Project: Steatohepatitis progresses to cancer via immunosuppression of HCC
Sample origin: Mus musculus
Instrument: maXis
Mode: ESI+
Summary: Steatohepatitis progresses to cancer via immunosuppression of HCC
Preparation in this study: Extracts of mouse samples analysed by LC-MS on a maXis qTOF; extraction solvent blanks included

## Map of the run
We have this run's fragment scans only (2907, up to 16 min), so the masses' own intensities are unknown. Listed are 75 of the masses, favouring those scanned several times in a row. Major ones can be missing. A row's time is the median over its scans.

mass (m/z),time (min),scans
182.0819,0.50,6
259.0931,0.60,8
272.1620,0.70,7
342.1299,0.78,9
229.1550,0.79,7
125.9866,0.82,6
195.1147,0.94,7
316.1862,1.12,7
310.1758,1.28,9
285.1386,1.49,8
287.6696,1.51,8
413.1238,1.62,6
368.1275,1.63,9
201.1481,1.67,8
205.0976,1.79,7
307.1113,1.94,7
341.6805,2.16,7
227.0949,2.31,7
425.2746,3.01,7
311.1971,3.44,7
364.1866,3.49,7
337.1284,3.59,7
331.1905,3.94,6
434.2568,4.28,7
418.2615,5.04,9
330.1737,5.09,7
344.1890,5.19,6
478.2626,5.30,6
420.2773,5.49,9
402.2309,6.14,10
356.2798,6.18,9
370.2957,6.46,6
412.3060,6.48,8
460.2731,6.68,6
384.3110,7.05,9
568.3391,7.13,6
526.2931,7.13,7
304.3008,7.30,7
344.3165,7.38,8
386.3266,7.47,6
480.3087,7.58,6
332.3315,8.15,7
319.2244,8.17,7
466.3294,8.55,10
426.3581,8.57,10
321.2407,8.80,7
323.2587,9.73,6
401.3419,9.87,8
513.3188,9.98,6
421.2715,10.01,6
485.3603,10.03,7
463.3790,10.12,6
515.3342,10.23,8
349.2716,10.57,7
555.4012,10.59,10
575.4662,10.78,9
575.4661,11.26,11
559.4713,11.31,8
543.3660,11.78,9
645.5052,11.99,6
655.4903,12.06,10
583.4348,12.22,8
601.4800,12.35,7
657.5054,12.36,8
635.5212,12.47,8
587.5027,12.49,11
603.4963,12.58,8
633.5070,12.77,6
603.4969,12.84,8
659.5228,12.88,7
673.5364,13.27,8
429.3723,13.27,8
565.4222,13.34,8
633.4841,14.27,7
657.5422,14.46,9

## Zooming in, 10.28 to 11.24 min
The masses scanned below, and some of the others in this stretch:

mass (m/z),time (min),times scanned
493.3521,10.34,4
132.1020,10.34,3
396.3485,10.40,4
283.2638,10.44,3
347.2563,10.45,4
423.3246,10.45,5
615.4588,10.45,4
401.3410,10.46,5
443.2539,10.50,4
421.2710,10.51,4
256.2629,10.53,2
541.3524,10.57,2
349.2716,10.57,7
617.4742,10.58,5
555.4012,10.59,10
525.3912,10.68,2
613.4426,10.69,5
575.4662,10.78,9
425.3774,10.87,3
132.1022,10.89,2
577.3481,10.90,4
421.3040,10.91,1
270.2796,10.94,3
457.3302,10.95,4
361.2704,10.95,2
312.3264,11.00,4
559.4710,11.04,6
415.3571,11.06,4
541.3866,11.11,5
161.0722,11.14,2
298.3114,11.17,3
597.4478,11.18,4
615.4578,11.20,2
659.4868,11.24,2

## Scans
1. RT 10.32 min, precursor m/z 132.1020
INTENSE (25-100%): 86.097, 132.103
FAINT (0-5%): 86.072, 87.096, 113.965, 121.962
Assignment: Ion C6H14NO2+, likely [M+H]+ of C6H13NO2; structure open. Likely class: Carboxylic acids and derivatives.
Structure candidates for C6H13NO2 [M+H]+, most likely first:
- Leucine, CC(C)CC(N)C(=O)O 0.34
- something else 0.66
Peak formulas, by exact mass:
- m/z 86.097 C5H12N+
- m/z 132.103 C6H14NO2+ (precursor)

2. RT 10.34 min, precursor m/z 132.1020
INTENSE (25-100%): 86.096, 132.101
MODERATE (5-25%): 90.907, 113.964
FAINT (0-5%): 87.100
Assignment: Ion C6H14NO2+, likely [M+H]+ of C6H13NO2; structure open. Likely class: Carboxylic acids and derivatives.
Peak formulas, by exact mass:
- m/z 86.096 C5H12N+
- m/z 132.101 C6H14NO2+ (precursor)

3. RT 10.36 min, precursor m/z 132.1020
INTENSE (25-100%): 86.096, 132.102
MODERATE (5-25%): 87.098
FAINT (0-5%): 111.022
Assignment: Composition C6H14NO2+; not identified further. May be an in-source fragment.
Peak formulas, by exact mass:
- m/z 86.096 C5H12N+
- m/z 132.102 C6H14NO2+ (precursor)

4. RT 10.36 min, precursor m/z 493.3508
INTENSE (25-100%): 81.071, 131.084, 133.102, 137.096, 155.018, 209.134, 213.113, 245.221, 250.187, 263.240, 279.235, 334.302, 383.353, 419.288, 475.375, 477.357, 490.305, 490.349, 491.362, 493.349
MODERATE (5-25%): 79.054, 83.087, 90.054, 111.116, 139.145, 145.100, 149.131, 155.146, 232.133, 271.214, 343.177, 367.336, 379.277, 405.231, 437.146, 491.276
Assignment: Best ion formula, uncertain: C29H49O6+. This ion alone may not settle the call. Much of the strong signal is not assigned to this ion.

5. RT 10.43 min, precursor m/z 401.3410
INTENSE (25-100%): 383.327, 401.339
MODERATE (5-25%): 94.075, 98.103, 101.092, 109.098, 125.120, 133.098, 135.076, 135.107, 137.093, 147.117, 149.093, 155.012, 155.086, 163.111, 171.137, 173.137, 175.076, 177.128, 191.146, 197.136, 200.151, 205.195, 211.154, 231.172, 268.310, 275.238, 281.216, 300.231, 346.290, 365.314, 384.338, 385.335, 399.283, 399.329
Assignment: Composition C27H45O2+; not identified further.
Structure candidates for C27H44O2 [M+H]+, most likely first:
- alfacalcidol, C=C1C(=CC=C2CCCC3(C)C2CCC3C(C)CCCC(C)C)CC(O)CC1O 0.32
- cholesta-5,7-dien-3beta,25-diol, CC(CCCC(C)(C)O)C1CCC2C3=CC=C4CC(O)CCC4(C)C3CCC21C 0.12
- 7-Dehydrocholesterol 5,6-oxide, CC(C)CCCC(C)C1CCC2C3=CC4OC45CC(O)CCC5(C)C3CCC21C 0.08
- something else 0.48
Peak formulas, by exact mass:
- m/z 147.117 C11H15+
- m/z 155.086 C12H11+
- m/z 163.111 C11H15O+
- m/z 171.137 C10H19O2+
- m/z 175.076 C11H11O2+
- m/z 177.128 C12H17O+
- m/z 205.195 C15H25+
- m/z 231.172 C16H23O+
- m/z 275.238 C19H31O+
- m/z 383.327 C27H43O+
- m/z 401.339 C27H45O2+ (precursor)

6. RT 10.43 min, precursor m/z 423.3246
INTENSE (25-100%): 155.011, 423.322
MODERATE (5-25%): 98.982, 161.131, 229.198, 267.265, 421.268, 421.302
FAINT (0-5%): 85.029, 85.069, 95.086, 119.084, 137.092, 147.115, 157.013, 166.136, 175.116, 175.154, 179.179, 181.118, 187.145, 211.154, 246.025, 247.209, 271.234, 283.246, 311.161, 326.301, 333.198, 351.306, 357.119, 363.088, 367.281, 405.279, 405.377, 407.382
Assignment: Composition C27H44NaO2+; not identified further. This ion alone may not settle the call.
Peak formulas, by exact mass:
- m/z 85.029 C4H5O2+
- m/z 95.086 C7H11+
- m/z 137.092 C7H14NaO+
- m/z 179.179 C13H23+
- m/z 181.118 C9H18NaO2+
- m/z 267.265 C18H35O+
- m/z 351.306 C26H39+
- m/z 423.322 C27H44NaO2+ (precursor)

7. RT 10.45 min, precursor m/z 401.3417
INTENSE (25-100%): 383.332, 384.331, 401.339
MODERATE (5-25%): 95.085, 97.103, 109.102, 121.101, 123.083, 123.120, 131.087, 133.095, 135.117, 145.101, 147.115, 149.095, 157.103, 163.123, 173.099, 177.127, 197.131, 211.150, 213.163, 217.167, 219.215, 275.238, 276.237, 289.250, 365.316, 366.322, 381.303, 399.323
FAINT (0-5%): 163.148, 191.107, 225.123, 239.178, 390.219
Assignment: Composition C27H45O2+; not identified further.
Peak formulas, by exact mass:
- m/z 95.085 C7H11+
- m/z 109.102 C8H13+
- m/z 121.101 C9H13+
- m/z 131.087 C10H11+
- m/z 135.117 C10H15+
- m/z 145.101 C11H13+
- m/z 147.115 C11H15+
- m/z 149.095 C10H13O+
- m/z 157.103 C12H13+
- m/z 163.148 C12H19+
- m/z 177.127 C12H17O+
- m/z 191.107 C12H15O2+
- m/z 197.131 C15H17+
- m/z 211.150 C16H19+
- m/z 213.163 C16H21+
- m/z 275.238 C19H31O+
- m/z 289.250 C20H33O+
- m/z 383.332 C27H43O+
- m/z 401.339 C27H45O2+ (precursor)

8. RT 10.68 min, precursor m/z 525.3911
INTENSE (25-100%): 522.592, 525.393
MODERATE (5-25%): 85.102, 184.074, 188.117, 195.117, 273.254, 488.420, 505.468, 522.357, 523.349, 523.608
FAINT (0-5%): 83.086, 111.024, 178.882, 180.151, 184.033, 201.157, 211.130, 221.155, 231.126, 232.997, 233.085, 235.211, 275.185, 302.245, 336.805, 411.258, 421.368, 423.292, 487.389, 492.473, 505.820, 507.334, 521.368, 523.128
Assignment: Small ions: 85.102 C6H13+, 83.086 C6H11+.

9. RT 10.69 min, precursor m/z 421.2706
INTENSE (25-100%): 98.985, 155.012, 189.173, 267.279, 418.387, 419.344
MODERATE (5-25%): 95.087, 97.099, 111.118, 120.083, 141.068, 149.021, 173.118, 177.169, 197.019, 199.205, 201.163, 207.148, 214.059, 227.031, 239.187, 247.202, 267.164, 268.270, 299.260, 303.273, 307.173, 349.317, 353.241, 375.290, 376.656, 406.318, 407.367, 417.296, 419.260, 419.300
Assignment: Small ions: 111.118 C8H15+, 95.087 C7H11+.

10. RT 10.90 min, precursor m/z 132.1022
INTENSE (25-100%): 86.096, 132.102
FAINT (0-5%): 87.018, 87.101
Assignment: Ion C6H14NO2+, likely [M+H]+ of C6H13NO2; structure open. Likely class: Carboxylic acids and derivatives.
Peak formulas, by exact mass:
- m/z 86.096 C5H12N+
- m/z 132.102 C6H14NO2+ (precursor)

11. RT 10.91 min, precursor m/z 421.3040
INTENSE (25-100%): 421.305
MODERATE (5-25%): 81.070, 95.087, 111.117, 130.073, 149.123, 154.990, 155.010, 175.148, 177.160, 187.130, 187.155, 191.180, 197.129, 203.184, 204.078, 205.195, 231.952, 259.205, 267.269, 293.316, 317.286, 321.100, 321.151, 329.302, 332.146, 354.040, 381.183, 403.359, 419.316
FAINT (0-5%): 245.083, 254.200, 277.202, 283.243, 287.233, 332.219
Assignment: Small ions: 111.117 C8H15+, 95.087 C7H11+.

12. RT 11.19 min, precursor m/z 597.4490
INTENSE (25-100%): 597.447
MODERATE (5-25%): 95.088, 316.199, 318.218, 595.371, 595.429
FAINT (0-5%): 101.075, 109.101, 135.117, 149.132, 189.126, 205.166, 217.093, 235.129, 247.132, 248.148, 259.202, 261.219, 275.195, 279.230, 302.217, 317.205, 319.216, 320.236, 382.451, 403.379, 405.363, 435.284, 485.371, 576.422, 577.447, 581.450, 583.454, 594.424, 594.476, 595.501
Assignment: Best ion formula, uncertain: C36H62NaO5+. This ion alone may not settle the call.

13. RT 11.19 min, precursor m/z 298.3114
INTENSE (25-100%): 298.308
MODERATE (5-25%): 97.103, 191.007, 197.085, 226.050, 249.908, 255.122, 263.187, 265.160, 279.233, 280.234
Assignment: Best ion formula, uncertain: C19H40NO+. This scan alone may not settle the call.

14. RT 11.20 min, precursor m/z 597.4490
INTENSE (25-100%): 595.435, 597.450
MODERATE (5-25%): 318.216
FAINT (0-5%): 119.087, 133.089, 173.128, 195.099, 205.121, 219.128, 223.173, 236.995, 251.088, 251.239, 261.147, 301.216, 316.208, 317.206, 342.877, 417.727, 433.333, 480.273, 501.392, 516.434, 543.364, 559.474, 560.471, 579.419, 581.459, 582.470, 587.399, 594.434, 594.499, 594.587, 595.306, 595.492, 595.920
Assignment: Best ion formula, uncertain: C36H62NaO5+. This ion alone may not settle the call.

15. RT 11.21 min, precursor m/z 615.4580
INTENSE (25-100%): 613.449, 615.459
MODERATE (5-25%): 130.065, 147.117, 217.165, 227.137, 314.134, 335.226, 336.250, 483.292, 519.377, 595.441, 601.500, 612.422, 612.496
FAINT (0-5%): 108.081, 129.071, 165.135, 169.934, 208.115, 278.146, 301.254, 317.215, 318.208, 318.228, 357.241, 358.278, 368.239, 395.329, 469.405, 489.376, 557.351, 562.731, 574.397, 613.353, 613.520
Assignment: Best ion formula, uncertain: C36H64NaO6+. This scan alone may not settle the call.

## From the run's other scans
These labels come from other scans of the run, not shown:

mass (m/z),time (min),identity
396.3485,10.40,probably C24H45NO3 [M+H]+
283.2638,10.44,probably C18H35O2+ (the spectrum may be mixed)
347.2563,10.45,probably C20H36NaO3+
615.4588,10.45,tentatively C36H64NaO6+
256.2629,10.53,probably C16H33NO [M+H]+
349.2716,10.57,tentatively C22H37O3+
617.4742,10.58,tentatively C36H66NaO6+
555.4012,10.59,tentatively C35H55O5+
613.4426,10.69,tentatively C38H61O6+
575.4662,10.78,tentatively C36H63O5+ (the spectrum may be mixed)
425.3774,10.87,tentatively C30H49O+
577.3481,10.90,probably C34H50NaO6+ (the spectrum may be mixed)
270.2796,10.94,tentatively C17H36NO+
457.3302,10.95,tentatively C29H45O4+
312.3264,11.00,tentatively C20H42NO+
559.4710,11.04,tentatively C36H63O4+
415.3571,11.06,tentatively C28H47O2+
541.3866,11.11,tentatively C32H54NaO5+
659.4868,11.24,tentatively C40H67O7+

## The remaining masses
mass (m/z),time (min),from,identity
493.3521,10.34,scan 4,tentatively C29H49O6+ (the spectrum may be mixed)
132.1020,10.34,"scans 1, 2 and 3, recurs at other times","probably C6H13NO2 [M+H]+ (perhaps background, or a peak's tail)"
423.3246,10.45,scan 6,probably C27H44NaO2+
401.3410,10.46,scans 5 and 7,C27H45O2+
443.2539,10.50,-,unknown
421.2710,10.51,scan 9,unknown
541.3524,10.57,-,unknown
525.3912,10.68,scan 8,unknown
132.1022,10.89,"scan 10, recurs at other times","probably C6H13NO2 [M+H]+ (perhaps background, or a peak's tail)"
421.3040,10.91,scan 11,unknown
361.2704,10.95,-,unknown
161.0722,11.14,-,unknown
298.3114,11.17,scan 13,tentatively C19H40NO+
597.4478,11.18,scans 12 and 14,tentatively C36H62NaO5+
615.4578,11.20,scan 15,tentatively C36H64NaO6+